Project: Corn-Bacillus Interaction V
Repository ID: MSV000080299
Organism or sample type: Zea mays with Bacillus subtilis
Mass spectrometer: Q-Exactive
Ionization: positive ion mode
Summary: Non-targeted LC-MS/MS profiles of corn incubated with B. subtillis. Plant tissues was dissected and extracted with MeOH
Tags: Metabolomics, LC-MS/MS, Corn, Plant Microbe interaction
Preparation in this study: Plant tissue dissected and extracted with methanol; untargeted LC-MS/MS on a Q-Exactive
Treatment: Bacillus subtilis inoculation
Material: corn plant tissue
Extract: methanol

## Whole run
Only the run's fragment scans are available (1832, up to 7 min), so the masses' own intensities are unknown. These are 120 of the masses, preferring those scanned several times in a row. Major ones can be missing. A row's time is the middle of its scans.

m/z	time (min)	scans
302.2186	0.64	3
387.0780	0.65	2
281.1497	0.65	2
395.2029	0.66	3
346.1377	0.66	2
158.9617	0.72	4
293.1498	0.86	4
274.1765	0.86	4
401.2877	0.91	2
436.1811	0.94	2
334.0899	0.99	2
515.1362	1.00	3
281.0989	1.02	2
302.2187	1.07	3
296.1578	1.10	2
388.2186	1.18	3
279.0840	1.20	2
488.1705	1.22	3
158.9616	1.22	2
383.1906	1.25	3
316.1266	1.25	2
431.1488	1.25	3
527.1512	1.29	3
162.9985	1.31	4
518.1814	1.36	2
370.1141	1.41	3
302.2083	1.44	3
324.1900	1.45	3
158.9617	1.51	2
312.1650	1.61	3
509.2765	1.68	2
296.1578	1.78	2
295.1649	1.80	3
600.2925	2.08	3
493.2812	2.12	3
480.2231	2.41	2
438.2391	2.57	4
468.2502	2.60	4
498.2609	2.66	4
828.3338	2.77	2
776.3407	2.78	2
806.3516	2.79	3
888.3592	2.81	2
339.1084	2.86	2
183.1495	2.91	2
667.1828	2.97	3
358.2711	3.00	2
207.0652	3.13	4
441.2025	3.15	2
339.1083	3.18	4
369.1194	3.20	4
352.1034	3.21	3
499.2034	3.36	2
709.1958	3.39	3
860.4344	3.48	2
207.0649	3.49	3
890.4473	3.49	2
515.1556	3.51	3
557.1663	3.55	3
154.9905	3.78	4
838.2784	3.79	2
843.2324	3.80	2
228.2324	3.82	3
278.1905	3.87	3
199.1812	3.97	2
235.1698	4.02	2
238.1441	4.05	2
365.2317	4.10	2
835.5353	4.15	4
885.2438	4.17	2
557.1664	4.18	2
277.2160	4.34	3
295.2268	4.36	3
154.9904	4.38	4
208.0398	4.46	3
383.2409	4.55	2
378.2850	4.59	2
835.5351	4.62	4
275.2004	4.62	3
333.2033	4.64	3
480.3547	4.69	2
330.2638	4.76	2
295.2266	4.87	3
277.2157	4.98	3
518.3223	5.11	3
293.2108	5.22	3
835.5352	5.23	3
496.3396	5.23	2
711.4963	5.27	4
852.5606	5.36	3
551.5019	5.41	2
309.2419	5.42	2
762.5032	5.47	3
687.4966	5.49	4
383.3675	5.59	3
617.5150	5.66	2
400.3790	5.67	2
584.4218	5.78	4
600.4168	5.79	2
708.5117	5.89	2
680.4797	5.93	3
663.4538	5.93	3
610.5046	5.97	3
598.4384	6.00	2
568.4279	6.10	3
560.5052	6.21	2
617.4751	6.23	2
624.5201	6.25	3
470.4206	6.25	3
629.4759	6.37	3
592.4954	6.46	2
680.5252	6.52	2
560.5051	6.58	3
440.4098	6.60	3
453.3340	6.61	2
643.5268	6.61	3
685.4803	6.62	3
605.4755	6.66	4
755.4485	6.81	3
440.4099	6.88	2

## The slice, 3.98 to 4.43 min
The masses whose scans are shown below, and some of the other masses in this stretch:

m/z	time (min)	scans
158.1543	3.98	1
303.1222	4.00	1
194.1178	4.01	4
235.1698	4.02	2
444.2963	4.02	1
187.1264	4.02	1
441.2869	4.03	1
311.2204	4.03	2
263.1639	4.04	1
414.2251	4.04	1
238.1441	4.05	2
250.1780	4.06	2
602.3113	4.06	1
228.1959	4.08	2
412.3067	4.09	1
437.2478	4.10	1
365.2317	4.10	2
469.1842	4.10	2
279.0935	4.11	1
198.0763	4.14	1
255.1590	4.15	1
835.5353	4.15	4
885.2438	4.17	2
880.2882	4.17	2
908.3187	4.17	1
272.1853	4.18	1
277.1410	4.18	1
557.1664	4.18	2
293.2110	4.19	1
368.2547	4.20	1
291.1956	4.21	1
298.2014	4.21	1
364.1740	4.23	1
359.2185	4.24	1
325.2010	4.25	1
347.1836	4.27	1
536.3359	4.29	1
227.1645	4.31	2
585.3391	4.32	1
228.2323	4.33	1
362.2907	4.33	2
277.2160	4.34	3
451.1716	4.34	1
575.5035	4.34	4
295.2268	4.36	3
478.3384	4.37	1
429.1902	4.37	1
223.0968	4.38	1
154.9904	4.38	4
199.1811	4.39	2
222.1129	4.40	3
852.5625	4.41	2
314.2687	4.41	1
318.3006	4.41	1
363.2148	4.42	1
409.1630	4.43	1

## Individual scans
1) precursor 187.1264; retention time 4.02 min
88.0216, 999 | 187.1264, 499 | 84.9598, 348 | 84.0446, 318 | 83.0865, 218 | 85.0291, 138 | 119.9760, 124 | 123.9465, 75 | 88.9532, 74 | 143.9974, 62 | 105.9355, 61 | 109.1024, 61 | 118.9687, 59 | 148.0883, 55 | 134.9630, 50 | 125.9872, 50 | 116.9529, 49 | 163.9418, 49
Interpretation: [M+H]+ of C9H18N2S; best candidate, uncertain: 3-cyclohexyl-1,1-dimethylthiourea, CN(C)C(=S)NC1CCCCC1. (p = 0.63).
Ranked candidates for C9H18N2S [M+H]+:
- 3-cyclohexyl-1,1-dimethylthiourea, CN(C)C(=S)NC1CCCCC1: 0.63
- something else: 0.37

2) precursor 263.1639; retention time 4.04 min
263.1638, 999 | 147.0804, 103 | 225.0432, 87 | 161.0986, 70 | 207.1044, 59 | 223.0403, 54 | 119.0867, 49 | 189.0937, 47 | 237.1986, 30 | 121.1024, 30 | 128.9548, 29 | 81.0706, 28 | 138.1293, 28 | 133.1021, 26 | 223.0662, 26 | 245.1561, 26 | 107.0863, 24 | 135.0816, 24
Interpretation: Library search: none. No confident formula. Fragments with one fitting formula: 135.0816 C9H11O+, 133.1021 C10H13+, 119.0867 C9H11+, 107.0863 C8H11+, 81.0706 C6H9+.

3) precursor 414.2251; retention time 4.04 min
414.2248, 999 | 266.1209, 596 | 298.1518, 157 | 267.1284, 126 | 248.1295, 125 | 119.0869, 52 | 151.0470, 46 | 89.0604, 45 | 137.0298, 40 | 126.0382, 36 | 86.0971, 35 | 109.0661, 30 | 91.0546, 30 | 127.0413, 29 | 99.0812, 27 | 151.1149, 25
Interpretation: Tentative composition C22H33NNaO5+. A better scan would help confirm this.

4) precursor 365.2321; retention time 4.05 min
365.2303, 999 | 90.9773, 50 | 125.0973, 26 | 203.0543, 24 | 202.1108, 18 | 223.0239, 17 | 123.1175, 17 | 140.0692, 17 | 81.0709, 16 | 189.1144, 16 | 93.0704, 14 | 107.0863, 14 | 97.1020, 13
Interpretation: Tentative composition C21H33O5+. A better scan would help confirm this.

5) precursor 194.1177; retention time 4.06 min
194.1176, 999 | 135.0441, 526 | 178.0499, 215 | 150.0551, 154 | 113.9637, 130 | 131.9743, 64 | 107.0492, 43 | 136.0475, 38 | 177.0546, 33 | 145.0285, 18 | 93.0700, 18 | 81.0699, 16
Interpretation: Ion C11H16NO2+, likely [M+H]+ of C11H15NO2; structure open. (p = 0.73)

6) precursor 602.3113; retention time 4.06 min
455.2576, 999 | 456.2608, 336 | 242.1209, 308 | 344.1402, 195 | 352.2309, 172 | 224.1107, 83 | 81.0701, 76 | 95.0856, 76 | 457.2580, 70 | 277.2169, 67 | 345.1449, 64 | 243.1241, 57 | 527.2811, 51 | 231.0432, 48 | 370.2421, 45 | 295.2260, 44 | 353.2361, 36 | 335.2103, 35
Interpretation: Tentative composition C28H48N3O9S+. (p = 0.78) Class: Carboxylic acids and derivatives. Another ion of the same compound would help confirm this.

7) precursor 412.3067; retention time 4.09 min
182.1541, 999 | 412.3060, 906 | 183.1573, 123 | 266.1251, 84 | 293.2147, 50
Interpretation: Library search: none. Tentative formulas, best first: C23H42NO5+ 0.65.

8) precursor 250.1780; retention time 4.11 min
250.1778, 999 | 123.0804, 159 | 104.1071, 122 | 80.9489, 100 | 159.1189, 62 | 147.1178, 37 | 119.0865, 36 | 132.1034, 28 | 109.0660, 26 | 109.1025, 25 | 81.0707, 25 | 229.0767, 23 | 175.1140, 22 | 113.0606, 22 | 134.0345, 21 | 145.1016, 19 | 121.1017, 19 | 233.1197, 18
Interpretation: Tentatively 13-aminotridec-8-enoic acid, NCCCCC=CCCCCCCC(=O)O or a related isomer (C13H25NO2, [M+Na]+). (p = 0.62) Class: Fatty Acyls. Another ion of the same compound would help confirm this.

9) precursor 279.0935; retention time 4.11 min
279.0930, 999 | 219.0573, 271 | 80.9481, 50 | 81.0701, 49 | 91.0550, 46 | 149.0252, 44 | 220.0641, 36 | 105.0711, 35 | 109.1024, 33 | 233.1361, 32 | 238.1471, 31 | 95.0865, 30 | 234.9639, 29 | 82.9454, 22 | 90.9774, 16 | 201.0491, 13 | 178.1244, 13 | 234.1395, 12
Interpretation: Tentative composition C18H16OP+.

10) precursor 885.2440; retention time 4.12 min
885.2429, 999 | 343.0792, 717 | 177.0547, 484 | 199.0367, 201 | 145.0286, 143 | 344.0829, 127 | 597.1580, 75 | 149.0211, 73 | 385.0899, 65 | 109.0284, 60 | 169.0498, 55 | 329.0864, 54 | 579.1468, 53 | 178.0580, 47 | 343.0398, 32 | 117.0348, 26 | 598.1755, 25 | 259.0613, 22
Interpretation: Tentatively COc1cc(C=CC(=O)OCC2OC(COC(C)=O)(OC3OC(COC(C)=O)C(O)C(OC(C)=O)C3OC(C)=O)C(OC(=O)C=Cc3ccc(O)c(OC)c3)C2O)ccc1O or a related isomer (C40H46O21, [M+Na]+). (p = 0.53) Class: Carboxylic acids and derivatives.

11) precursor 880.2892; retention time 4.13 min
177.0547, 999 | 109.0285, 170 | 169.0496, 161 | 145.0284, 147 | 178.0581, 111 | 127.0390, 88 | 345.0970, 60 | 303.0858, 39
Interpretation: Comes out with scan 10, and together they fit one molecule, C40H46O21, as [M+Na]+ there and [M+NH4]+ here. Tentatively COc1cc(C=CC(=O)OCC2OC(COC(C)=O)(OC3OC(COC(C)=O)C(O)C(OC(C)=O)C3OC(C)=O)C(OC(=O)C=Cc3ccc(O)c(OC)c3)C2O)ccc1O or a related isomer (C40H46O21, [M+NH4]+). (p = 0.53) Class: Carboxylic acids and derivatives.

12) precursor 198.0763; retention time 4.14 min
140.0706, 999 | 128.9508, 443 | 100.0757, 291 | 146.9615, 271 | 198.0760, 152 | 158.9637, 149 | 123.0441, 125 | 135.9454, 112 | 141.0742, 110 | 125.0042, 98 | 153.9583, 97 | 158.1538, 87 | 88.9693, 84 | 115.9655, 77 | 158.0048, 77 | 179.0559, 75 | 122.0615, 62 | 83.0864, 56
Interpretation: Tentative composition C9H12NO4+. (p = 0.60)

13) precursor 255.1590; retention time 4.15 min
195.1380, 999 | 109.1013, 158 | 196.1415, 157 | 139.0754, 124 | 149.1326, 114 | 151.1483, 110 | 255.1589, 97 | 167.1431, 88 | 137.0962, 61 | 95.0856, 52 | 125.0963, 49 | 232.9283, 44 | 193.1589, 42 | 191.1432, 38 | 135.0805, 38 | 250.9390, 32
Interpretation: Ion C14H23O4+, likely [M+H]+ of C14H22O4; structure open. (p = 0.90)

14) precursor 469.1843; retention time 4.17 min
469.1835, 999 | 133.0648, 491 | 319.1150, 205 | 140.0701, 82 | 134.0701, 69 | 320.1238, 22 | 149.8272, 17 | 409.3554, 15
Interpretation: Tentative composition C24H30NaO8+. (p = 0.54)

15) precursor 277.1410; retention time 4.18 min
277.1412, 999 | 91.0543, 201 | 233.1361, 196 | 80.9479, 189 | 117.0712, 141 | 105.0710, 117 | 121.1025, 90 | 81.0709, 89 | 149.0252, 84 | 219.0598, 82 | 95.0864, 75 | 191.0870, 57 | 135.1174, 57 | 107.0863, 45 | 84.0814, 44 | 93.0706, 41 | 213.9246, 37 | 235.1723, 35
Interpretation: Elutes with scan 13, and together they fit one molecule, C14H22O4, as [M+H]+ there and [M+Na]+ here. From this scan alone: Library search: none. No confident formula. Fragments with one fitting formula: 135.1174 C10H15+, 105.0710 C8H9+, 95.0864 C7H11+, 91.0543 C7H7+, 81.0709 C6H9+.

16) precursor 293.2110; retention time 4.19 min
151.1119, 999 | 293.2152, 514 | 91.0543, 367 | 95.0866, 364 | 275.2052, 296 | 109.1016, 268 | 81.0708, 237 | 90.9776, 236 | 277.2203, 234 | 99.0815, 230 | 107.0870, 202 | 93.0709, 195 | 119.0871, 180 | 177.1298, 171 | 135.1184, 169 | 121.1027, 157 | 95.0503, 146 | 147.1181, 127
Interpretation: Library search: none. Tentative formulas, best first: C18H29O3+ 0.62. Fragments with one fitting formula: 109.1016 C8H13+, 99.0815 C6H11O+, 95.0866 C7H11+, 91.0543 C7H7+, 81.0708 C6H9+.

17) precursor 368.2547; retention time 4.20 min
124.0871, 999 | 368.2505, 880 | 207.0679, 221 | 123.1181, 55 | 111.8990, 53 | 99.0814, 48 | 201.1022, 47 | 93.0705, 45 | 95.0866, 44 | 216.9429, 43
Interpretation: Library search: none. Tentative formulas, best first: C19H34N3O4+ 0.40.

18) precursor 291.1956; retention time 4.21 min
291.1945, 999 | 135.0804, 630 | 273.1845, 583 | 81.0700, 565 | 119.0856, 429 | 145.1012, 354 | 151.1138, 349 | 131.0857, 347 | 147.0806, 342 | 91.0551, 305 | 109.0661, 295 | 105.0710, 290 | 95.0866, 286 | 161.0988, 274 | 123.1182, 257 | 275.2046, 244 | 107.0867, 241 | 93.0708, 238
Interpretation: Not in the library, but it fragments like Rupestonic acid (C=C(C(=O)O)C1CCC(C)C2CC(=O)C(C)=C2C1) offset by +42.0470 = +C3H6. 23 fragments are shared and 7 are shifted. That gives C18H26O3 ([M+H]+). The formula is firmer than the structure.

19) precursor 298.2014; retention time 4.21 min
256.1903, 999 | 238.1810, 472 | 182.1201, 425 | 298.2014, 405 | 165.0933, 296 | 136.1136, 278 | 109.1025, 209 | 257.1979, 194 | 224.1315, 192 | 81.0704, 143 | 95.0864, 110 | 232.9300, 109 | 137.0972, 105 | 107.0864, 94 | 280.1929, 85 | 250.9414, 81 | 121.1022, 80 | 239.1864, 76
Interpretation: Tentative composition C16H28NO4+. (p = 0.81)

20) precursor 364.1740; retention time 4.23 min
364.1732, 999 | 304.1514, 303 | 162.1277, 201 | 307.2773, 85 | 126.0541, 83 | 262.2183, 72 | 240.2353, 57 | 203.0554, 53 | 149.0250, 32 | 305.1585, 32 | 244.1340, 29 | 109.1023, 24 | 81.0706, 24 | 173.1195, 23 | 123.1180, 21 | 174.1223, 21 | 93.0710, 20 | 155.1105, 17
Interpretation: Tentative composition C17H27NNaO6+. A better scan would help confirm this. (p = 0.69)

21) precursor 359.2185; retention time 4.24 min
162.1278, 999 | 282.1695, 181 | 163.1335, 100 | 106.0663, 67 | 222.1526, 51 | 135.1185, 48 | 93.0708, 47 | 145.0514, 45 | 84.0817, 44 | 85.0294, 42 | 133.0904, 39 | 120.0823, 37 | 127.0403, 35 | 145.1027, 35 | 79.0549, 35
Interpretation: Tentative composition C20H32NaO4+. Another ion of the same compound would help confirm this. Much of the strong signal is not assigned to this ion.

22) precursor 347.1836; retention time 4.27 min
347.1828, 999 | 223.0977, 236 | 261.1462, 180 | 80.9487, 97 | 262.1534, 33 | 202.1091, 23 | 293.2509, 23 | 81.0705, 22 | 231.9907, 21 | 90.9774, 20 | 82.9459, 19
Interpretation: The ion is C18H28NaO5+. Another ion of the same compound would help confirm this. (p = 0.97)

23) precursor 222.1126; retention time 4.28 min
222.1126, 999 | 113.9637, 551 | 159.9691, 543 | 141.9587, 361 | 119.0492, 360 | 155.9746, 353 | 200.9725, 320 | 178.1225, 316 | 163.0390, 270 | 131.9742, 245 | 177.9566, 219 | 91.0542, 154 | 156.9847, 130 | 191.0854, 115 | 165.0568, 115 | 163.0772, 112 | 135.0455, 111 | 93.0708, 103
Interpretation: Tentative composition C12H16NO3+. A better scan would help confirm this. Much of the strong signal is not assigned to this ion.

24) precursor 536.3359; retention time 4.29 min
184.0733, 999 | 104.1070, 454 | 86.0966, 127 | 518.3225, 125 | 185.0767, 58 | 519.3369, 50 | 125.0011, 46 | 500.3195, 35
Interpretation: A weak lead: LPC 18:2;O, C26H50NO8P, [M+H]+. (p = 0.95)

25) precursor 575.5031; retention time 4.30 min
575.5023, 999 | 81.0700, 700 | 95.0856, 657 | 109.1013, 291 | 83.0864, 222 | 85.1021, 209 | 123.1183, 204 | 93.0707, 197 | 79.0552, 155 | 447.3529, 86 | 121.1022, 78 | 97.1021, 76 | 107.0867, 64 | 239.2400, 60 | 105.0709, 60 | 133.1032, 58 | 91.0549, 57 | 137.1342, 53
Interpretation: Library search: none. Tentative formulas, best first: C37H67O4+ 0.80. The first would be C37H66O4 as [M+H]+. Fragments with one fitting formula: 109.1013 C8H13+, 95.0856 C7H11+, 85.1021 C6H13+, 83.0864 C6H11+, 81.0700 C6H9+.

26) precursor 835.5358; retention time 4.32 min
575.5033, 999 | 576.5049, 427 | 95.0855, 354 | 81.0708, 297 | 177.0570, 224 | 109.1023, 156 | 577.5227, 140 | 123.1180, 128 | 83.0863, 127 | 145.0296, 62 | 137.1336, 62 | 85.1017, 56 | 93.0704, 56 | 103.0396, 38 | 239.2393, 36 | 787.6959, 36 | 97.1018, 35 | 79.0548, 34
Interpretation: Ion C43H80O13P+, likely [M+H]+ of C43H79O13P; structure open. (p = 0.87) Class: Glycerophospholipids.

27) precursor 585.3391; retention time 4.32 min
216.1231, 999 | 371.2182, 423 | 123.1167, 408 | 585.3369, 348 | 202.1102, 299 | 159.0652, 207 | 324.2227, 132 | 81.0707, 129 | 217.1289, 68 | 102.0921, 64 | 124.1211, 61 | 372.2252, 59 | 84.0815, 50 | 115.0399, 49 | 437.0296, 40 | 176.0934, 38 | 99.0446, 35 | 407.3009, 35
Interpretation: Tentative composition C29H49N2O10+. (p = 0.58)

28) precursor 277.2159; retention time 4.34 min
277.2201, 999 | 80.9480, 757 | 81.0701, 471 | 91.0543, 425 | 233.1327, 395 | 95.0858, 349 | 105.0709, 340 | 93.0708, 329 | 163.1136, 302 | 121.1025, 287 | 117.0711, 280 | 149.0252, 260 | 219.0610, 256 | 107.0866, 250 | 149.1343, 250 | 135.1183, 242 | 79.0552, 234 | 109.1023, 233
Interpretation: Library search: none. No confident formula. Fragments with one fitting formula: 105.0709 C8H9+, 95.0858 C7H11+, 93.0708 C7H9+, 91.0543 C7H7+, 81.0701 C6H9+.

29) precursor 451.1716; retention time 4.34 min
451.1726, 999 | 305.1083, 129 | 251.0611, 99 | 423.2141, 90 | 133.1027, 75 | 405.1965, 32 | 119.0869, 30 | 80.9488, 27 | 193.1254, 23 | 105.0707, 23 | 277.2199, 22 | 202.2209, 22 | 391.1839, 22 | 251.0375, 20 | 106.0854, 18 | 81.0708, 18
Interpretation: Tentative composition C24H28NaO7+. A better scan would help confirm this.

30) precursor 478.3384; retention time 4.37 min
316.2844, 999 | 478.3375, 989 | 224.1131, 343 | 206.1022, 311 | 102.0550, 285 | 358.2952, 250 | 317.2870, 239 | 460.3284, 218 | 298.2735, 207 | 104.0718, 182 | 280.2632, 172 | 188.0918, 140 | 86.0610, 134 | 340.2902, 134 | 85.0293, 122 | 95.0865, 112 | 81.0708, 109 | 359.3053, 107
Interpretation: Ion C24H48NO8+, likely [M+H]+ of C24H47NO8; structure open. A better scan would help confirm this. (p = 0.77)

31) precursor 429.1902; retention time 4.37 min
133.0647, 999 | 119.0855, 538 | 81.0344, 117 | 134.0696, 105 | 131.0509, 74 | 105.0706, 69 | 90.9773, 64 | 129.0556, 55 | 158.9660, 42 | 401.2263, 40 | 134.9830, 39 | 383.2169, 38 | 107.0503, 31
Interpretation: Tentative composition C24H29O7+. (p = 0.74)

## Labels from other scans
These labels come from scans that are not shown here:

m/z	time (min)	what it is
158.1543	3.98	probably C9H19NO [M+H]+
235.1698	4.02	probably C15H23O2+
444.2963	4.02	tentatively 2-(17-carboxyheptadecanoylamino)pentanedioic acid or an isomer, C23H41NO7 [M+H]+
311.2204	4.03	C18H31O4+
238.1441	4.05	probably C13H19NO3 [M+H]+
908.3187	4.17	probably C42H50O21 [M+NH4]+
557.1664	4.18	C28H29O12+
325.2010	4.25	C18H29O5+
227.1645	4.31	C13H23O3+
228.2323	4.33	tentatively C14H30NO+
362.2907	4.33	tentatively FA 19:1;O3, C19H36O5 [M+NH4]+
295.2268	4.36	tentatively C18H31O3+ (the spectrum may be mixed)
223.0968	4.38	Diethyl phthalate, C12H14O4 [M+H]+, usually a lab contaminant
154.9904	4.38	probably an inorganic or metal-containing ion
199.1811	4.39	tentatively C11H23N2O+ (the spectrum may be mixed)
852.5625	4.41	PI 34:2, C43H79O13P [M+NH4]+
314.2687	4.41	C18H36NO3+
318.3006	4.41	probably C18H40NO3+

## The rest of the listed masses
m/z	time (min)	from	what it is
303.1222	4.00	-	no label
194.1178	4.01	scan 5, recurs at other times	probably C11H15NO2 [M+H]+ (perhaps background, or a peak's tail)
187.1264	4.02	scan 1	tentatively 3-cyclohexyl-1,1-dimethylthiourea, C9H18N2S [M+H]+
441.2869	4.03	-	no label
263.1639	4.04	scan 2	no label
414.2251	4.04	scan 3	tentatively C22H33NNaO5+
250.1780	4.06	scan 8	tentatively 13-aminotridec-8-enoic acid or an isomer, C13H25NO2 [M+Na]+
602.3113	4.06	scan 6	tentatively C28H48N3O9S+
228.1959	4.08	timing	probably [M+H]+ of the molecule that gives 250.1780 (tentatively 13-aminotridec-8-enoic acid or an isomer)
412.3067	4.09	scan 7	no label
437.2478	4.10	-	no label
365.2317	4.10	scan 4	tentatively C21H33O5+
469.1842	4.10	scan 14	tentatively C24H30NaO8+
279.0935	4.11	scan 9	tentatively C18H16OP+
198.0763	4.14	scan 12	tentatively C9H12NO4+
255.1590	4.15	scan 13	probably C14H22O4 [M+H]+
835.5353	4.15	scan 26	probably C43H79O13P [M+H]+
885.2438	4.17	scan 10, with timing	probably [M+Na]+ of the molecule that gives 880.2882 (C40H46O21)
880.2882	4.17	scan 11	tentatively COc1cc(C=CC(=O)OCC2OC(COC(C)=O)(OC3OC(COC(C)=O)C(O)C(OC(C)=O)C3OC(C)=O)C(OC(=O)C=Cc3ccc(O)c(OC)c3)C2O)ccc1O or an isomer, C40H46O21 [M+NH4]+
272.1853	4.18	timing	probably [M+NH4]+ of the molecule that gives 255.1590 (C14H22O4)
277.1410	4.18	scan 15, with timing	probably [M+Na]+ of the molecule that gives 255.1590 (C14H22O4)
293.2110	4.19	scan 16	no label
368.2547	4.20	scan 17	no label
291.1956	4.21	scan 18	probably C18H26O3 [M+H]+
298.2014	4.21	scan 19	tentatively C16H28NO4+
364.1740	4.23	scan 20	tentatively C17H27NNaO6+
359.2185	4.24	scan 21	tentatively C20H32NaO4+ (the spectrum may be mixed)
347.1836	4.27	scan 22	probably C18H28NaO5+
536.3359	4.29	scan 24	tentatively LPC 18:2;O, C26H50NO8P [M+H]+
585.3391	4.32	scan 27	tentatively C29H49N2O10+
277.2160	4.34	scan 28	no label
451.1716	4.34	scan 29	tentatively C24H28NaO7+
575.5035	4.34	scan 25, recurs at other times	no label (perhaps background, or a peak's tail)
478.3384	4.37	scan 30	probably C24H47NO8 [M+H]+
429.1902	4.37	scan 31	tentatively C24H29O7+
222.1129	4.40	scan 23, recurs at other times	tentatively C12H16NO3+ (the spectrum may be mixed) (perhaps background, or a peak's tail)
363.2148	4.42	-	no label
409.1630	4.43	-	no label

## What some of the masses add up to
- At 4.06 min, 2 masses probably come from one molecule, tentatively 13-aminotridec-8-enoic acid or an isomer (C13H25NO2): 250.1780 [M+Na]+ and 228.1959 [M+H]+.
- At 4.15 min, 3 masses probably come from one molecule, C14H22O4: 255.1590 [M+H]+, 277.1410 [M+Na]+ and 272.1853 [M+NH4]+.
- At 4.17 min, 2 masses probably come from one molecule, tentatively COc1cc(C=CC(=O)OCC2OC(COC(C)=O)(OC3OC(COC(C)=O)C(O)C(OC(C)=O)C3OC(C)=O)C(OC(=O)C=Cc3ccc(O)c(OC)c3)C2O)ccc1O or an isomer (C40H46O21): 880.2882 [M+NH4]+ and 885.2438 [M+Na]+.